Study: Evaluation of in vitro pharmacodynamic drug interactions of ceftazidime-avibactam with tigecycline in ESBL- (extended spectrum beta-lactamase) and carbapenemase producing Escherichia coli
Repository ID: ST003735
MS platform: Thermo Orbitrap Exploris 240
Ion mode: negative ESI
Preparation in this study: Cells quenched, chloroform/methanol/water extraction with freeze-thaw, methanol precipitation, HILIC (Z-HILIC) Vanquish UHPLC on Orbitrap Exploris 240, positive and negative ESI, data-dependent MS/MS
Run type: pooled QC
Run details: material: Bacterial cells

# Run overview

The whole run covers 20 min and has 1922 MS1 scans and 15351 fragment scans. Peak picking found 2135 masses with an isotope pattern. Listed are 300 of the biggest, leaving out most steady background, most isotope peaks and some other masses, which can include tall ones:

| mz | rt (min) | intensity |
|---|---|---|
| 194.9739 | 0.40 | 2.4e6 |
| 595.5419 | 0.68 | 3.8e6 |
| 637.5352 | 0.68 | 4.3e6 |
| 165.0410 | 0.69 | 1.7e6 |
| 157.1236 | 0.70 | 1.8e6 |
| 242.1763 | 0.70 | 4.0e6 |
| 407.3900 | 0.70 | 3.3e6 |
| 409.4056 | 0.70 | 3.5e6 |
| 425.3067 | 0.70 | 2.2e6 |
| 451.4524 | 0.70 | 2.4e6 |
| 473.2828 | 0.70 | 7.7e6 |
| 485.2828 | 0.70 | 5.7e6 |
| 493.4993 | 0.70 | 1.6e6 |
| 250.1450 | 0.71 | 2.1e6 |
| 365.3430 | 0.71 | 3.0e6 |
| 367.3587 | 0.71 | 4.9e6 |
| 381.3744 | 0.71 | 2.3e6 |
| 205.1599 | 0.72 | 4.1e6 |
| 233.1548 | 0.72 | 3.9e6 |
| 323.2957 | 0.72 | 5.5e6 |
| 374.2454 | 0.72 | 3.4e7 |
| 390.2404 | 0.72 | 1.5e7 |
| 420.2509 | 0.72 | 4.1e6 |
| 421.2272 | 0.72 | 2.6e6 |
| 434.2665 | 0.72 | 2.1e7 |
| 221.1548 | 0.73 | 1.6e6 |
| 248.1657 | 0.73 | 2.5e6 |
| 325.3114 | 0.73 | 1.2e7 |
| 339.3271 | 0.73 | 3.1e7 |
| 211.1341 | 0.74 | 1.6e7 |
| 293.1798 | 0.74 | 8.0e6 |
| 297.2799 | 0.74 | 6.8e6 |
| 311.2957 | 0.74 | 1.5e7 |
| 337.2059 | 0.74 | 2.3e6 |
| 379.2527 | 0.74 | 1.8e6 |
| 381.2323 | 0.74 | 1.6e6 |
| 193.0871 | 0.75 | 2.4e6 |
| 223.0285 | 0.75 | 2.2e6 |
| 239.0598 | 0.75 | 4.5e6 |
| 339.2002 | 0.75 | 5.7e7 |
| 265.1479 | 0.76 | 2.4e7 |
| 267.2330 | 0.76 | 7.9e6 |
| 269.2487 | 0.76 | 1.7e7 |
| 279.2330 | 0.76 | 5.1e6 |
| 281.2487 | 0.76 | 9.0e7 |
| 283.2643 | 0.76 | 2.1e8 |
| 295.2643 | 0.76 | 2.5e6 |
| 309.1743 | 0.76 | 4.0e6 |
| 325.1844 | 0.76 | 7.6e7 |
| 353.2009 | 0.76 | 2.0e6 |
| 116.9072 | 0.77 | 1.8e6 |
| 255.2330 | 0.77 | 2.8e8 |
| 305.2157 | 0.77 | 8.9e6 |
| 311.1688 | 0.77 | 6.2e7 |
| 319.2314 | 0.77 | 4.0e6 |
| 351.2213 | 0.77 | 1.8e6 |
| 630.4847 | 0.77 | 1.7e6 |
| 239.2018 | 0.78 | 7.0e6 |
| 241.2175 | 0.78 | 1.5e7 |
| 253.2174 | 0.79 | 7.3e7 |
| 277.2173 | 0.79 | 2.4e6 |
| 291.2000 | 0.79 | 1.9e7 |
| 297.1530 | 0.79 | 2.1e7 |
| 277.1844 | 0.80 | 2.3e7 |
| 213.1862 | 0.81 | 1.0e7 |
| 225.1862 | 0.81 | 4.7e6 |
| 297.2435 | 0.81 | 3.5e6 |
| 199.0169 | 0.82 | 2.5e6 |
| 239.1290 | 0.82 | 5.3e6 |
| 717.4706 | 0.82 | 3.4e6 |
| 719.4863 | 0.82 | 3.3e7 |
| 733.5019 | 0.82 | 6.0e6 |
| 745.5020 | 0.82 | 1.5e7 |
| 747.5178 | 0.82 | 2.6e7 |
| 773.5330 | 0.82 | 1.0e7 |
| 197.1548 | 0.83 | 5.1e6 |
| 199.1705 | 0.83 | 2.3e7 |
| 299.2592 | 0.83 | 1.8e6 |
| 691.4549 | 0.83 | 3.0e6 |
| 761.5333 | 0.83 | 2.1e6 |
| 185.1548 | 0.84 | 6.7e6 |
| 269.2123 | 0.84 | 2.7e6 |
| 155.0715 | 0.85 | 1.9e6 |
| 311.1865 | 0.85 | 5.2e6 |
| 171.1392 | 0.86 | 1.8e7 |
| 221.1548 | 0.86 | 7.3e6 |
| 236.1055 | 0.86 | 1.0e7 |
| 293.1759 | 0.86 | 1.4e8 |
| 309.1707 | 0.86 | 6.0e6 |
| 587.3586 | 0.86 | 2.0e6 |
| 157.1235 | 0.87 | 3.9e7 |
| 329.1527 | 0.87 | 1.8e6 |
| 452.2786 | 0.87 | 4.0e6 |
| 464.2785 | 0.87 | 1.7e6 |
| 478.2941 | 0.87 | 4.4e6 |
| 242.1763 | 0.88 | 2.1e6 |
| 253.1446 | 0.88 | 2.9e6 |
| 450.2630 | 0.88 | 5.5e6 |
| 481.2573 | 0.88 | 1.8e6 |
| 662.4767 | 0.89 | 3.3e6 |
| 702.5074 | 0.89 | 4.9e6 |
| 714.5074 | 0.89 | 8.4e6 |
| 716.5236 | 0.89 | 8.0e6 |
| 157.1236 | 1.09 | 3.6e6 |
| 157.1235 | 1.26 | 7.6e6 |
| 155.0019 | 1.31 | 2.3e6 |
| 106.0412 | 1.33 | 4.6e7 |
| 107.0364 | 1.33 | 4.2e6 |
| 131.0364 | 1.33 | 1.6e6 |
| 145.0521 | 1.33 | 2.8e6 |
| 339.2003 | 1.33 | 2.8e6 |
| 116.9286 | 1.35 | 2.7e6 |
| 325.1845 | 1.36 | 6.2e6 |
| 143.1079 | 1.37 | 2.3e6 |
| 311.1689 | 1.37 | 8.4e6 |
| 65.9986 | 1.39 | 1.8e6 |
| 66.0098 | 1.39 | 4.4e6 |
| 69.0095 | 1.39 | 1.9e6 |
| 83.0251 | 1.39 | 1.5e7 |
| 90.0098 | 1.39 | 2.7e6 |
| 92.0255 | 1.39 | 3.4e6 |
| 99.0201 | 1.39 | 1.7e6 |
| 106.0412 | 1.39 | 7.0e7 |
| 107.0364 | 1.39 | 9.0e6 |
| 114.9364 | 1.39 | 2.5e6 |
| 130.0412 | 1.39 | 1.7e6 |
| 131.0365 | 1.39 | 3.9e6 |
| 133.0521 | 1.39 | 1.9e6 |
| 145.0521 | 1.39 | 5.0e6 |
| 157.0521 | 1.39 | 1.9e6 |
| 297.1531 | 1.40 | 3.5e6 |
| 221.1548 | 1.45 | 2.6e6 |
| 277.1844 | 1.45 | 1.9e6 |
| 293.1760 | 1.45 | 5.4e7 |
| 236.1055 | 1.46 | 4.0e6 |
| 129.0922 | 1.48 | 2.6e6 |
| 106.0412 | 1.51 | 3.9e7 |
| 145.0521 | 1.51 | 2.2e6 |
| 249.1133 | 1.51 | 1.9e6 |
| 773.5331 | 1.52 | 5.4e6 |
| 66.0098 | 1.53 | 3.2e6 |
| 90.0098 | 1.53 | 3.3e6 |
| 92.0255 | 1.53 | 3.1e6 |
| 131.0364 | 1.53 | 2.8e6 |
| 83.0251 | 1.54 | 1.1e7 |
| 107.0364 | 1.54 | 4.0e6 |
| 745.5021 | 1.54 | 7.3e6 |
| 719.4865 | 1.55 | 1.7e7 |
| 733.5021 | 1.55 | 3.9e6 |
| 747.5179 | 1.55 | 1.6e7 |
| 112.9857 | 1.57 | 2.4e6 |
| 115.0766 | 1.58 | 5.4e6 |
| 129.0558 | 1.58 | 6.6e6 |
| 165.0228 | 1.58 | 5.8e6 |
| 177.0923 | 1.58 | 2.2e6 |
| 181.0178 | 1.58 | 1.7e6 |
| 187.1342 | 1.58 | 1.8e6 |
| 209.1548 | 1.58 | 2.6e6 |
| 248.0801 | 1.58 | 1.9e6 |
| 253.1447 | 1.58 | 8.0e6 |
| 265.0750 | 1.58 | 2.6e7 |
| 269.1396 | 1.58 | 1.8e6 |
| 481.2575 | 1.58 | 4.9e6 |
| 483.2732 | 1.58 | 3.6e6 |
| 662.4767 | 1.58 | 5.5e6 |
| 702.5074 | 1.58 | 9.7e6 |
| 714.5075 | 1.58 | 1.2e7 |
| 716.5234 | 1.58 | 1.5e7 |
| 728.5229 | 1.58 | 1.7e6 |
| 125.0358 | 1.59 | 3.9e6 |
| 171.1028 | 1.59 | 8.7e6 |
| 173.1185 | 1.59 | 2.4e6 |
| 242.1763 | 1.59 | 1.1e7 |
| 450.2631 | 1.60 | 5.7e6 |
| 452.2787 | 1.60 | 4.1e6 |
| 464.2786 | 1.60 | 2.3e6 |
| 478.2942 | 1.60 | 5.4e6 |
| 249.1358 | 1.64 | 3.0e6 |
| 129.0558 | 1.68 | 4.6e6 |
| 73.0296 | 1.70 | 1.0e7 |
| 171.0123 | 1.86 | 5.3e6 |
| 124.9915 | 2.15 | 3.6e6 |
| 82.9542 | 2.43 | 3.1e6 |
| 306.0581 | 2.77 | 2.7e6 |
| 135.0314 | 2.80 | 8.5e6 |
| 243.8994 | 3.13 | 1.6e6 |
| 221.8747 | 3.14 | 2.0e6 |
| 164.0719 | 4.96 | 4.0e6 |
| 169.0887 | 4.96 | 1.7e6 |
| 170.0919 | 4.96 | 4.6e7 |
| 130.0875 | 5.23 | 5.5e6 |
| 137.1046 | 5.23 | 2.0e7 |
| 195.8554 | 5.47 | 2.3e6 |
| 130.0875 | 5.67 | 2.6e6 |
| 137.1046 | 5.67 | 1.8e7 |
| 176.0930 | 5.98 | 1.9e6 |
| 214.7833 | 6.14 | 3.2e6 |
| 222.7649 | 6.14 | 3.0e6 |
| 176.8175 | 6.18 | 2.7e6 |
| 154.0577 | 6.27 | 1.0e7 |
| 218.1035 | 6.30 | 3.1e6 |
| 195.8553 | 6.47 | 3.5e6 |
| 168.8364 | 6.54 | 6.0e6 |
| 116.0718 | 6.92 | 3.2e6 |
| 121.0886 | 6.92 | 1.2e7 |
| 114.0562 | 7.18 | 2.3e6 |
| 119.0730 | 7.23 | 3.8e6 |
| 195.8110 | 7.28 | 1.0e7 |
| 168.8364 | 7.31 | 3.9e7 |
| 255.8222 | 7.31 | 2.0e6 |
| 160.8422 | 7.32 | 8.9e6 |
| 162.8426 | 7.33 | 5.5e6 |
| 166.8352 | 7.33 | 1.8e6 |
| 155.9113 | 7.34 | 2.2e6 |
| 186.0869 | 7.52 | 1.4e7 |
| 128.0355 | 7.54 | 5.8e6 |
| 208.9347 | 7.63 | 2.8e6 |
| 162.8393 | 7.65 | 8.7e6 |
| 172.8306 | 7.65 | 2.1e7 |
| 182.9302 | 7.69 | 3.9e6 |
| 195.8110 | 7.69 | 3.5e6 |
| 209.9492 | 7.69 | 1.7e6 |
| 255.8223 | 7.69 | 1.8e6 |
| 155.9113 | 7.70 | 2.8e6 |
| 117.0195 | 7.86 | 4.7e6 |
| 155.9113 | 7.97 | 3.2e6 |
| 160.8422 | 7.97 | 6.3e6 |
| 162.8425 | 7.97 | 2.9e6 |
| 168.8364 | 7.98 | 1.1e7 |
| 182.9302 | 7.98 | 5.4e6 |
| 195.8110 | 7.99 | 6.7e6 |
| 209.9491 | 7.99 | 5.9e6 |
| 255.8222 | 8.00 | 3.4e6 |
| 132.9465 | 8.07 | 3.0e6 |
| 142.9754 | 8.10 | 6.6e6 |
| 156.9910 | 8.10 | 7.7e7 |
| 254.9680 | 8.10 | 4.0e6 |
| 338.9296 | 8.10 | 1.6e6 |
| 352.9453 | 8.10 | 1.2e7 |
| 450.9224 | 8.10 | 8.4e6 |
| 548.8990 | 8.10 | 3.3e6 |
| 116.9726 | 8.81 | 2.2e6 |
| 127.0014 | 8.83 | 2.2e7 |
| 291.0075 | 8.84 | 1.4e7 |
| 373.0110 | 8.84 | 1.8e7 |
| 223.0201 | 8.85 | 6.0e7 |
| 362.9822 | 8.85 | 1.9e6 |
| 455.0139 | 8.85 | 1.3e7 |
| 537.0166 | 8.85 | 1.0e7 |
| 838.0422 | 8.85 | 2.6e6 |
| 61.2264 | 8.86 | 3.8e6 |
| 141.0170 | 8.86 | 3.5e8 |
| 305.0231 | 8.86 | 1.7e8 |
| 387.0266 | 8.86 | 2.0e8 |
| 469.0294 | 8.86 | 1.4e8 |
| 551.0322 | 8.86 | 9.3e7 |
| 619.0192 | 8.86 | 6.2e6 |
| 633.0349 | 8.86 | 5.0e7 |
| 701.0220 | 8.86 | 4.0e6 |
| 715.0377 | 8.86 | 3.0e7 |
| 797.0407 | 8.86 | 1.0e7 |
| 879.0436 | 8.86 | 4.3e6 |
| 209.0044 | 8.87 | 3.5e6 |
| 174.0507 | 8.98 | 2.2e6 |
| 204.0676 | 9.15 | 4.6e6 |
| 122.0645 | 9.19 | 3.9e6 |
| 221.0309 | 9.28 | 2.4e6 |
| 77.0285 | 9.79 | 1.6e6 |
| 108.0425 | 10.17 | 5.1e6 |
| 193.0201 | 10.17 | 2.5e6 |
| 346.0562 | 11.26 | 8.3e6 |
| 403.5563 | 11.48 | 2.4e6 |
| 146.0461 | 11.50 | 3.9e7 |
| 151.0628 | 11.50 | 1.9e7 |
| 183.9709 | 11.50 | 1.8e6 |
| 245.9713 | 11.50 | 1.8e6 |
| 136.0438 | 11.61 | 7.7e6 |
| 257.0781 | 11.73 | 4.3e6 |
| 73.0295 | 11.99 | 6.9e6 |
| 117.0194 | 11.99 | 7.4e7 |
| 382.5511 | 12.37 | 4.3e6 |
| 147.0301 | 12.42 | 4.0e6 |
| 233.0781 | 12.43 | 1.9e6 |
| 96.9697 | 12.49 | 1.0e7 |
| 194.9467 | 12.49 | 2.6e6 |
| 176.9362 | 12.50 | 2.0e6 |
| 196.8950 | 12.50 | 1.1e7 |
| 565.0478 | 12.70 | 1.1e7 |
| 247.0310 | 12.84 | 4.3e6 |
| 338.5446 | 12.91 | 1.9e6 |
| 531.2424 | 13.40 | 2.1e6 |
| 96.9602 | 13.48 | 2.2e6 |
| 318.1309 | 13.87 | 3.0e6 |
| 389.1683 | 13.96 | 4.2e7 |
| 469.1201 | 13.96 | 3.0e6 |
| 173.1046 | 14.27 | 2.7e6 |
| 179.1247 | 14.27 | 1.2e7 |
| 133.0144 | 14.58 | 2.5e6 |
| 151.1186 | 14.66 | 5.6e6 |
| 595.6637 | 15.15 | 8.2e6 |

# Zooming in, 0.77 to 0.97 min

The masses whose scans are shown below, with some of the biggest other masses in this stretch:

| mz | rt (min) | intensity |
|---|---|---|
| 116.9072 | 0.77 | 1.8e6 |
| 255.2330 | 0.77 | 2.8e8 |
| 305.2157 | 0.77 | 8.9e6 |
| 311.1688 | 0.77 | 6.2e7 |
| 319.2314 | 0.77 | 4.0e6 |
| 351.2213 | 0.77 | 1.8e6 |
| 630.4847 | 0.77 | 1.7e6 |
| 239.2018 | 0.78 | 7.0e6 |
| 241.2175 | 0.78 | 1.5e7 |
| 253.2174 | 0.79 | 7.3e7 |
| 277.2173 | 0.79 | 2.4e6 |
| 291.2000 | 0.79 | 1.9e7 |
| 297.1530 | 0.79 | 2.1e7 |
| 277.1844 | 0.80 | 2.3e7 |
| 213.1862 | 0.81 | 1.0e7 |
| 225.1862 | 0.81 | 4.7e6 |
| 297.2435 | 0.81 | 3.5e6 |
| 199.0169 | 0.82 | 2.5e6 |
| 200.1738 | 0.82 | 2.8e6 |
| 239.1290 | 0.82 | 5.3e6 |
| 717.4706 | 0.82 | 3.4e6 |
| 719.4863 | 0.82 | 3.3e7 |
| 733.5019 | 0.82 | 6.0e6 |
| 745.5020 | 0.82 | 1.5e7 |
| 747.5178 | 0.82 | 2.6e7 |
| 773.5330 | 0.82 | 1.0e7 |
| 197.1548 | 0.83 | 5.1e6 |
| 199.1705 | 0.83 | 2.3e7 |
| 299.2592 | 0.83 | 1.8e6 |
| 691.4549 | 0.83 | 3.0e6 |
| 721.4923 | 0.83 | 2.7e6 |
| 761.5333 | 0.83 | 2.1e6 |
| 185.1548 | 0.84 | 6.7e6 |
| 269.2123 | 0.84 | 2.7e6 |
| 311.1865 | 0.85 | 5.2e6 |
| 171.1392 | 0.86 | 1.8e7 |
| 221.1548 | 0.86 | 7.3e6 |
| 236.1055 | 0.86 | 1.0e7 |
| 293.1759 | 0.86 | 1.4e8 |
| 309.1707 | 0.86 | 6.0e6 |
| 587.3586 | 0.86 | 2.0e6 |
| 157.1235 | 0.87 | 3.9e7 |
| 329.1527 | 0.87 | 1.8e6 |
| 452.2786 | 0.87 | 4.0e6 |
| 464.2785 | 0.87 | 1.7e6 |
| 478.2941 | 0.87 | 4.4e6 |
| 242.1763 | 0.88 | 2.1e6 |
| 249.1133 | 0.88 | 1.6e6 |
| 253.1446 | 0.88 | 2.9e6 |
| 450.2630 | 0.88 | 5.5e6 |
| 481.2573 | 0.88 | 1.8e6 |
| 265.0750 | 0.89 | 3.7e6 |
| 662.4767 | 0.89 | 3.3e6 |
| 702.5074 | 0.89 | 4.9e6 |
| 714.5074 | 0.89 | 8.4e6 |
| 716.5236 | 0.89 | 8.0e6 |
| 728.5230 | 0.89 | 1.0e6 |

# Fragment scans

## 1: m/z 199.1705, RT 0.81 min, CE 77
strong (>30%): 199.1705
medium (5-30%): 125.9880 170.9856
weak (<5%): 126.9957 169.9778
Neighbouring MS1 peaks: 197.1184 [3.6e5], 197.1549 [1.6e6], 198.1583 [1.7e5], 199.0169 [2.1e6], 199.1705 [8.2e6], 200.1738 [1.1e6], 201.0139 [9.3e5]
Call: The ion is C12H23O2-.

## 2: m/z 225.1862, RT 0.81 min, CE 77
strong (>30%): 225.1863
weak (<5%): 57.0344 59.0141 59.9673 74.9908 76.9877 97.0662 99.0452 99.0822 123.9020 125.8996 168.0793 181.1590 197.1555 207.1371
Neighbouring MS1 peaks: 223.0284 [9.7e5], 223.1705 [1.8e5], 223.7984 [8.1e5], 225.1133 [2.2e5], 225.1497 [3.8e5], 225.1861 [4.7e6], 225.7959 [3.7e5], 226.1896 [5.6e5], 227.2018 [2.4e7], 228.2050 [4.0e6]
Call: The ion is C14H25O2-. Possibly formed in the source.

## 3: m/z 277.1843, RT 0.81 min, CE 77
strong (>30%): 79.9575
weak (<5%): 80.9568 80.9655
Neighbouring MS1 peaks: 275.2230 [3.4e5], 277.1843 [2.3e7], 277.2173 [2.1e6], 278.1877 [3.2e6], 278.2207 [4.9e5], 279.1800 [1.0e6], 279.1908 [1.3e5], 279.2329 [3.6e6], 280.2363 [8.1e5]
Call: Tentative composition C14H29O3S-.
Structure candidates for C14H30O3S [M-H]-, most likely first:
- 0.13 tetradecane-1-sulfonic acid, CCCCCCCCCCCCCCS(=O)(=O)O
- 0.87 not listed

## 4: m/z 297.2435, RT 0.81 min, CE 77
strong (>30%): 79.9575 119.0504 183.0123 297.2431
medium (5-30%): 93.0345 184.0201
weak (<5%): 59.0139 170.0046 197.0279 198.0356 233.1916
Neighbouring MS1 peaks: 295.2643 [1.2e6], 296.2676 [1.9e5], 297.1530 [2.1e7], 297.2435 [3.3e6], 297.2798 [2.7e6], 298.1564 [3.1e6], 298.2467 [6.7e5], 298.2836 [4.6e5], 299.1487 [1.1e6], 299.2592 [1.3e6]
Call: Likely formula C18H34O3 ([M-H]-, ion C18H33O3-). The spectrum may be mixed.

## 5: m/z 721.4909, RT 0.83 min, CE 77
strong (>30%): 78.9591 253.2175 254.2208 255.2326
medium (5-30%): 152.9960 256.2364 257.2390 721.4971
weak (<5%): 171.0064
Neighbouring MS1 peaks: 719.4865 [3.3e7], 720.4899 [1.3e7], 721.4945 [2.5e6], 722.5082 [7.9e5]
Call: Tentative composition C38H72O10P-.

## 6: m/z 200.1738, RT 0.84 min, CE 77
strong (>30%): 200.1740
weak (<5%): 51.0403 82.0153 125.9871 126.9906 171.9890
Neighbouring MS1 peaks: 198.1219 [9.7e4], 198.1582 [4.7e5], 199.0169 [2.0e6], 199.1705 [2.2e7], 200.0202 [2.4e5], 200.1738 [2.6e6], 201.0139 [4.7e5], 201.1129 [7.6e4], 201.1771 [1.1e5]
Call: The ion is C12H23O2-. The selected precursor is its M+1 isotope peak.

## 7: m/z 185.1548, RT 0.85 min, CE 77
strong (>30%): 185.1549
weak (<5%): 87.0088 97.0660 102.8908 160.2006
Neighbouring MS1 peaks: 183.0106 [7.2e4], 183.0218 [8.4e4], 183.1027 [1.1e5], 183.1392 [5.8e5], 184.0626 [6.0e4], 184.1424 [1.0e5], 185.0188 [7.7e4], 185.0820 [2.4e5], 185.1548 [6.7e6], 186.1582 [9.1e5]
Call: Likely formula C11H22O2 ([M-H]-, ion C11H21O2-).

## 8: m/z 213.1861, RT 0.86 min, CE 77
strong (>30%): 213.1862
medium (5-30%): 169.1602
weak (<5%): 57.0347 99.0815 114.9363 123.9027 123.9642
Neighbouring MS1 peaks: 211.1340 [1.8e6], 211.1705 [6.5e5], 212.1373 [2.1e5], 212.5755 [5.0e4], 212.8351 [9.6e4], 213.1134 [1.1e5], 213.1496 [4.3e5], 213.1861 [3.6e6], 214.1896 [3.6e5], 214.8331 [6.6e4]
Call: Likely formula C13H26O2 ([M-H]-, ion C13H25O2-). Likely class: Fatty Acyls.
Assigned peaks:
- 57.0347 C3H5O-
- 99.0815 C6H11O-
- 169.1602 C11H21O-
- 213.1862 C13H25O2- (precursor)

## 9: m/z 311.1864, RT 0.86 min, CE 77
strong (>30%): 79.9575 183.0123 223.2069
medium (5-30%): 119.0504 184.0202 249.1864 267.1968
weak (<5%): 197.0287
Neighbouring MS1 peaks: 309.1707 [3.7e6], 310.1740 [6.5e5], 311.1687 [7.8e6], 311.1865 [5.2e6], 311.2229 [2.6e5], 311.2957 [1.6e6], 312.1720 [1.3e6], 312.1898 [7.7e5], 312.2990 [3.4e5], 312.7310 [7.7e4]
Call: Likely formula C17H28O5 ([M-H]-, ion C17H27O5-). The spectrum may be mixed.
Structure candidates for C17H28O5 [M-H]-, most likely first:
- 0.19 11-(2-hydroxy-3,4-dimethyl-5-oxofuran-2-yl)undecanoic acid, CC1=C(C)C(O)(CCCCCCCCCCC(=O)O)OC1=O
- 0.15 COC(C)(C)CCCC(C)CC=C(C(=O)O)C(C)=CC(=O)O
- 0.03 5-oxo-2-(1-oxododecan-2-yl)oxolane-2-carboxylic acid, CCCCCCCCCCC(C=O)C1(C(=O)O)CCC(=O)O1
- 0.63 not listed
Assigned peaks:
- 119.0504 C8H7O-
- 223.2069 C15H27O-
- 249.1864 C16H25O2-
- 267.1968 C16H27O3-

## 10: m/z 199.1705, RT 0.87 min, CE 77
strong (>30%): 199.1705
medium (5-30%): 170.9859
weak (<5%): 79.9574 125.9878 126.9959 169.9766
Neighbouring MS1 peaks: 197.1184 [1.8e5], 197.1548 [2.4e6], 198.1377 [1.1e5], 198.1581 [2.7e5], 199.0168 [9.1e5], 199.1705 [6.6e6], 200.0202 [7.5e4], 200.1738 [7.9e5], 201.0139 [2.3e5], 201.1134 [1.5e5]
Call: The ion is C12H23O2-.

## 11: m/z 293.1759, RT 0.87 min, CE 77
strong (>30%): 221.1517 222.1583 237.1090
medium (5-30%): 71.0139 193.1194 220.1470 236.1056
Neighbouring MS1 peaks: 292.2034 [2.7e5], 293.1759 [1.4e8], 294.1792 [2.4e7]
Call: Likely formula C17H26O4 ([M-H]-, ion C17H25O4-). Some main peaks are unassigned, so the spectrum may be mixed.

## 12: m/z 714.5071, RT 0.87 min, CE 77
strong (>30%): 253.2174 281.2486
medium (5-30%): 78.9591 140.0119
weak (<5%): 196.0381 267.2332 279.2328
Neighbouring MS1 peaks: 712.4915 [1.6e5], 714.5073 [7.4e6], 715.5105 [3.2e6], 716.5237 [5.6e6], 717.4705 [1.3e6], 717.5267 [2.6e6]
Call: [M-H]- of PE 16:1_18:1, C39H74NO8P (rule-based lipid annotation).
Assigned peaks:
- 78.9591 O3P-
- 140.0119 C2H7NO4P-
- 253.2174 C16H29O2-
- 281.2486 C18H33O2-

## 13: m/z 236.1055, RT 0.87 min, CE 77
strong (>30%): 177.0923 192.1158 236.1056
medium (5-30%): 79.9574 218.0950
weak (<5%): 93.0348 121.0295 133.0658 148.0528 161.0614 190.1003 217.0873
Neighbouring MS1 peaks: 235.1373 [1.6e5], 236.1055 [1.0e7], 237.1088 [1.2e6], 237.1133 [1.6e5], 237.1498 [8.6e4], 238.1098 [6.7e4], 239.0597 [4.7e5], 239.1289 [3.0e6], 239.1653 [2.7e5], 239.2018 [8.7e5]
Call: Comes out with scan 11, whose fragments include this mass, so it may be a piece broken off in the ion source. Without that clue: Precursor loses H2O to 218.0950, CO2 to 192.1158. Tentative formulas, best first: C9H19NO4P-, score 0.16.

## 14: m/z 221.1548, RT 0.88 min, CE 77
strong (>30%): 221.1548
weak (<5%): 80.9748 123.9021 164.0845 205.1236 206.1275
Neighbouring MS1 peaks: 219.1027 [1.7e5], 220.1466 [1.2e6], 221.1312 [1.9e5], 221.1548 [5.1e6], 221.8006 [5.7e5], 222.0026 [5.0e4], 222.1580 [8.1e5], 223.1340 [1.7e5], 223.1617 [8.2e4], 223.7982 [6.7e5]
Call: The ion is C14H21O2-. Possibly formed in the source.

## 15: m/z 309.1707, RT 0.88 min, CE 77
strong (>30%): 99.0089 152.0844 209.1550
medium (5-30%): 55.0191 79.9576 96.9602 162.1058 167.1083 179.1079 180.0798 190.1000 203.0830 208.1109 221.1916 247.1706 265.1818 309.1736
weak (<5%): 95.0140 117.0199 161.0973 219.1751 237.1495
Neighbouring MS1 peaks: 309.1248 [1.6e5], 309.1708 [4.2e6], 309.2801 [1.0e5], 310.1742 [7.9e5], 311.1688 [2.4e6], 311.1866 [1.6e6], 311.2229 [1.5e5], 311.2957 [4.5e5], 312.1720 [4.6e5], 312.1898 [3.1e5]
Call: The ion is C17H25O5-.
Assigned peaks:
- 55.0191 C3H3O-
- 95.0140 C5H3O2-
- 99.0089 C4H3O3-
- 117.0199 C4H5O4-
- 152.0844 C9H12O2-•
- 161.0973 C11H13O-
- 167.1083 C10H15O2-
- 179.1079 C11H15O2-
- 208.1109 C12H16O3-•
- 209.1550 C13H21O2-
- 219.1751 C15H23O-
- 221.1916 C15H25O-
- 237.1495 C14H21O3-
- 247.1706 C16H23O2-
- 265.1818 C16H25O3-
- 309.1736 C17H25O5- (precursor)

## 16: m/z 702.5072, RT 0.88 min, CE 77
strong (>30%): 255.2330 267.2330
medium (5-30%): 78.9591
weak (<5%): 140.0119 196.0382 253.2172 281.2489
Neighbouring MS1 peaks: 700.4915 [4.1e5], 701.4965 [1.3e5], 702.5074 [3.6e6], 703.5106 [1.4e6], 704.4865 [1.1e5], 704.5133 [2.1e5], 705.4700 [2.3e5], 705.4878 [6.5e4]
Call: Level 3: PE 16:0_17:1 | C38H74NO8P | [M-H]-. Chain lengths come from the fragments; sn-positions and double-bond positions are open.
Assigned peaks:
- 78.9591 O3P-
- 140.0119 C2H7NO4P-
- 253.2172 C16H29O2-
- 255.2330 C16H31O2-
- 267.2330 C17H31O2-

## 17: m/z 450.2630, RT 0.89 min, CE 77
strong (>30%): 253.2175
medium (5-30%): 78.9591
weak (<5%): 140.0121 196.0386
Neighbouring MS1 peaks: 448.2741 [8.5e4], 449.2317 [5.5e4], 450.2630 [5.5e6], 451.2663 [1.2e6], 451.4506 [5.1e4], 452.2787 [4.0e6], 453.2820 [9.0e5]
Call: Level 3: LPE 16:1 | C21H42NO7P | [M-H]-. The chain is known only by its carbons and double bonds.
Assigned peaks:
- 78.9591 O3P-
- 253.2175 C16H29O2-

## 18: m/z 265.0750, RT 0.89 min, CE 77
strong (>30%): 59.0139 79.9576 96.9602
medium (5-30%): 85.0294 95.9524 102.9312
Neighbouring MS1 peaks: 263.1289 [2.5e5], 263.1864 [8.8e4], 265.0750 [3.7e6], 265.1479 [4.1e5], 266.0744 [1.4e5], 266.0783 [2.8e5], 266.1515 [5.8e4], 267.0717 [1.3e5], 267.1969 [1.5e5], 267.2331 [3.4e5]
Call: Tentative composition C10H17O6S-.
Assigned peaks:
- 59.0139 C2H3O2-
- 85.0294 C4H5O2-
- 96.9602 HO4S-

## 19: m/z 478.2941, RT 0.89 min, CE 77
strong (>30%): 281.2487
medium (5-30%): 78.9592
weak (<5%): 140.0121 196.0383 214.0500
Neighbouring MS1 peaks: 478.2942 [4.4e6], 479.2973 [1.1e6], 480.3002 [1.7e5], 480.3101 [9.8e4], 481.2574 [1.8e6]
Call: LPE 18:1, C23H46NO7P, [M-H]-; lysophosphatidylethanolamine by its class-specific fragments. Double-bond position and branching are not determined.
Assigned peaks:
- 78.9592 O3P-
- 196.0383 C5H11NO5P-
- 281.2487 C18H33O2-

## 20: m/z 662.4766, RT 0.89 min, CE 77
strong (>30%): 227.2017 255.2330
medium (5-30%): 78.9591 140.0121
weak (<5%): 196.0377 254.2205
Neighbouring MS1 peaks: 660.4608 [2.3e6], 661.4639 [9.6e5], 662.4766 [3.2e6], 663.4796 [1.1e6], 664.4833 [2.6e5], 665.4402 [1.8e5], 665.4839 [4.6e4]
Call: The fragments point to phosphatidylethanolamine: PE 14:0_16:0, C35H70NO8P, [M-H]-. The spectrum gives chain length, not branching or attachment site.
Assigned peaks:
- 78.9591 O3P-
- 140.0121 C2H7NO4P-
- 227.2017 C14H27O2-
- 255.2330 C16H31O2-

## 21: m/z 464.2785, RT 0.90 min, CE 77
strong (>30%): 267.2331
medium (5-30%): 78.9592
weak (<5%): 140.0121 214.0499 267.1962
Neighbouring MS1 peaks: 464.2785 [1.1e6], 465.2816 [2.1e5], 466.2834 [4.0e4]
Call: Lipid: LPE 17:1 (C22H44NO7P, [M-H]-). Double-bond position and branching are not determined.
Assigned peaks:
- 78.9592 O3P-
- 267.2331 C17H31O2-

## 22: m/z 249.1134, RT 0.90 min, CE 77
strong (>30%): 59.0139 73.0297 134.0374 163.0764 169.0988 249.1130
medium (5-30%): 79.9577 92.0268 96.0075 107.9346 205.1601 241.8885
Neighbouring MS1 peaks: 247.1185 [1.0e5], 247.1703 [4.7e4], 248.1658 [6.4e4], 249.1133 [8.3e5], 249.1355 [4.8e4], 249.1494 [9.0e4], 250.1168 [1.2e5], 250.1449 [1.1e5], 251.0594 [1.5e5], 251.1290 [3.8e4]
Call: Likely formula C14H18O4 ([M-H]-, ion C14H17O4-).
Structure candidates for C14H18O4 [M-H]-, most likely first:
- 0.13 CCOc1ccc(C(=O)CCC(C)C(=O)O)cc1 (in silico)
- 0.87 not listed
Assigned peaks:
- 59.0139 C2H3O2-
- 73.0297 C3H5O2-
- 92.0268 C6H4O-•
- 134.0374 C8H6O2-•
- 163.0764 C10H11O2-
- 249.1130 C14H17O4- (precursor)

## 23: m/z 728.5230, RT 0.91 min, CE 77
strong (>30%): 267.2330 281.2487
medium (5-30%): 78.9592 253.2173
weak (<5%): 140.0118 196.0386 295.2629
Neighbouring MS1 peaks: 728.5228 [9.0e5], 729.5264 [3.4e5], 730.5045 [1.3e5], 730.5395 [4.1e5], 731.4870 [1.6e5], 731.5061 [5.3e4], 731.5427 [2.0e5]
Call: PE 17:1_18:1, C40H76NO8P, [M-H]-; phosphatidylethanolamine by its class-specific fragments. Chain lengths come from the fragments; sn-positions and double-bond positions are open.
Assigned peaks:
- 78.9592 O3P-
- 140.0118 C2H7NO4P-
- 253.2173 C16H29O2-
- 267.2330 C17H31O2-
- 281.2487 C18H33O2-

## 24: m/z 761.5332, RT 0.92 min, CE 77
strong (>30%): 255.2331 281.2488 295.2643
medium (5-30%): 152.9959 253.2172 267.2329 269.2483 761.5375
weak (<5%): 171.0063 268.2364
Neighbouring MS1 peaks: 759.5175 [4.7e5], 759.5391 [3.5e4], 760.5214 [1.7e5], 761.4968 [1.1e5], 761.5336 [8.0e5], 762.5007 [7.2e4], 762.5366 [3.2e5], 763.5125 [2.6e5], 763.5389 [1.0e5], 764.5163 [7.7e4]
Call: phosphatidylglycerol (or its isomer BMP); PG 16:0_19:1; C41H79O10P; [M-H]-. Double-bond positions are not determined.
Assigned peaks:
- 152.9959 C3H6O5P-
- 253.2172 C16H29O2-
- 255.2331 C16H31O2-
- 267.2329 C17H31O2-
- 269.2483 C17H33O2-
- 281.2488 C18H33O2-
- 295.2643 C19H35O2-
- 761.5375 C41H78O10P- (precursor)

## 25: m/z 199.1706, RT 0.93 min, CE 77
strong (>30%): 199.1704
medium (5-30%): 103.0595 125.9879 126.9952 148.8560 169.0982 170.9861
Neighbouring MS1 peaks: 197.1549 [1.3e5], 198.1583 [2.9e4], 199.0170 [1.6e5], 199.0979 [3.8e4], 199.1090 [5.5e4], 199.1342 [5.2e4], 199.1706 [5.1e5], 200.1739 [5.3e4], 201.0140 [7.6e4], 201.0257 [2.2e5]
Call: The ion is C12H23O2-.

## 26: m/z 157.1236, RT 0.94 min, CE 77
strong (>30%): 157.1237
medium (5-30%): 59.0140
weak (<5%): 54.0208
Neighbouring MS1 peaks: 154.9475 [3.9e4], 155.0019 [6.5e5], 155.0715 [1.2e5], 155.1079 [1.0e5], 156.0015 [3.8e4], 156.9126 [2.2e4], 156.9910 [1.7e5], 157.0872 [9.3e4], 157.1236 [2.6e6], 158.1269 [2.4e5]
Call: Likely formula C9H18O2 ([M-H]-, ion C9H17O2-). A better scan would help confirm this.
Assigned peaks:
- 59.0140 C2H3O2-
- 157.1237 C9H17O2- (precursor)

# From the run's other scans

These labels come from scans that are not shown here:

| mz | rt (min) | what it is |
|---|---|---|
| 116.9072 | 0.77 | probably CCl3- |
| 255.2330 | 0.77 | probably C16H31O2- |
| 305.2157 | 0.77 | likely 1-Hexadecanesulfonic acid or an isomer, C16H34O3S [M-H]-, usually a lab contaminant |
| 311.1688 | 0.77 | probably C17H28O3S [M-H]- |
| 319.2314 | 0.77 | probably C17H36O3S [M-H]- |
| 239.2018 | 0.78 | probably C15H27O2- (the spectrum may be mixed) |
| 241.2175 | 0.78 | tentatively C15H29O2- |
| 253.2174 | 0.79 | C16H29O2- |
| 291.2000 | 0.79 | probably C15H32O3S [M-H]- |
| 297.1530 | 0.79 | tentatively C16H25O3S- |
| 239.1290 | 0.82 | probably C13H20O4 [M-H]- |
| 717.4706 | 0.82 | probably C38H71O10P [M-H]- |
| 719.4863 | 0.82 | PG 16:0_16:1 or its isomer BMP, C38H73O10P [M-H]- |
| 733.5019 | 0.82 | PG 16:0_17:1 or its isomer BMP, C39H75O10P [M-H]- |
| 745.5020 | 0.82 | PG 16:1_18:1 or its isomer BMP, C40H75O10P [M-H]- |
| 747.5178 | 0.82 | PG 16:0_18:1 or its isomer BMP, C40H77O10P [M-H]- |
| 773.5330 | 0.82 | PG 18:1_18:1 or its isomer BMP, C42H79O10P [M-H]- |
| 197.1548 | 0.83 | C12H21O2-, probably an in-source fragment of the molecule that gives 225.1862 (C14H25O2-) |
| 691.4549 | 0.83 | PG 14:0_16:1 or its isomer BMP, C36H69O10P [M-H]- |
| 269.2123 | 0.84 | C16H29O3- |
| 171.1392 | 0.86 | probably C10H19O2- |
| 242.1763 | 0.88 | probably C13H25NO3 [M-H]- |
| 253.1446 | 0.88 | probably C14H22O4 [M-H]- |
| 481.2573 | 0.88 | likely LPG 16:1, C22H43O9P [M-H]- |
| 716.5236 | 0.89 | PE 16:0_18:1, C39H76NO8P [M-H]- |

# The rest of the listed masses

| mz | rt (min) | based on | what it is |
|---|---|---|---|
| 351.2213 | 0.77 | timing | probably [M+HCOO]- of the molecule that gives 305.2157 (likely 1-Hexadecanesulfonic acid or an isomer), usually a lab contaminant |
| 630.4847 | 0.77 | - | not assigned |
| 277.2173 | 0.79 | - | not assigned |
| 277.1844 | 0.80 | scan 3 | tentatively C14H29O3S- |
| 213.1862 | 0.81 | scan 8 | probably C13H26O2 [M-H]- |
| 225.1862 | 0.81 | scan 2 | probably C14H25O2- |
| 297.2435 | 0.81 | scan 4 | probably C18H34O3 [M-H]- (the spectrum may be mixed) |
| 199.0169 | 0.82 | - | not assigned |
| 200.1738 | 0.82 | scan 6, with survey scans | probably an isotope peak of 199.1705 |
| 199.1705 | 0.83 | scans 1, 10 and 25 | probably C12H23O2- |
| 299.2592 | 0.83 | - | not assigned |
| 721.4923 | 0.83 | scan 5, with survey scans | probably an isotope peak of 719.4863 |
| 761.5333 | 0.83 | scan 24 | PG 16:0_19:1 or its isomer BMP, C41H79O10P [M-H]- |
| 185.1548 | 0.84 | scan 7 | probably C11H22O2 [M-H]- |
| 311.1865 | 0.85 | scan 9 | probably C17H28O5 [M-H]- (the spectrum may be mixed) |
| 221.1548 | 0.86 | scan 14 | probably C14H21O2- |
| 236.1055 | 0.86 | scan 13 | not assigned |
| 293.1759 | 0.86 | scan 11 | probably C17H26O4 [M-H]- (the spectrum may be mixed) |
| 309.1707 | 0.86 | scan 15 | C17H25O5- |
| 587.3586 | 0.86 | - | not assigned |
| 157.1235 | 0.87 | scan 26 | probably C9H18O2 [M-H]- |
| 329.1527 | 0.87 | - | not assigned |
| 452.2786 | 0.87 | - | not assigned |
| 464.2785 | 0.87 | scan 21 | LPE 17:1, C22H44NO7P [M-H]- |
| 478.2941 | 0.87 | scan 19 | LPE 18:1, C23H46NO7P [M-H]- |
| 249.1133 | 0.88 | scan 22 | probably C14H18O4 [M-H]- |
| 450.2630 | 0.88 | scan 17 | LPE 16:1, C21H42NO7P [M-H]- |
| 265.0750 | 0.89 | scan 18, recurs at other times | tentatively C10H17O6S- (perhaps background, or a peak's tail) |
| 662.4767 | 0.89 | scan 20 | PE 14:0_16:0, C35H70NO8P [M-H]- |
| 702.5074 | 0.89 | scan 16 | PE 16:0_17:1, C38H74NO8P [M-H]- |
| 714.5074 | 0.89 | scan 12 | PE 16:1_18:1, C39H74NO8P [M-H]- |
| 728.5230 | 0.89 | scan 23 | PE 17:1_18:1, C40H76NO8P [M-H]- |

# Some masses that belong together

- At 0.77 min, 2 masses probably come from one molecule, likely 1-Hexadecanesulfonic acid or an isomer (C16H34O3S), usually a lab contaminant: 305.2157 [M-H]- and 351.2213 [M+HCOO]-.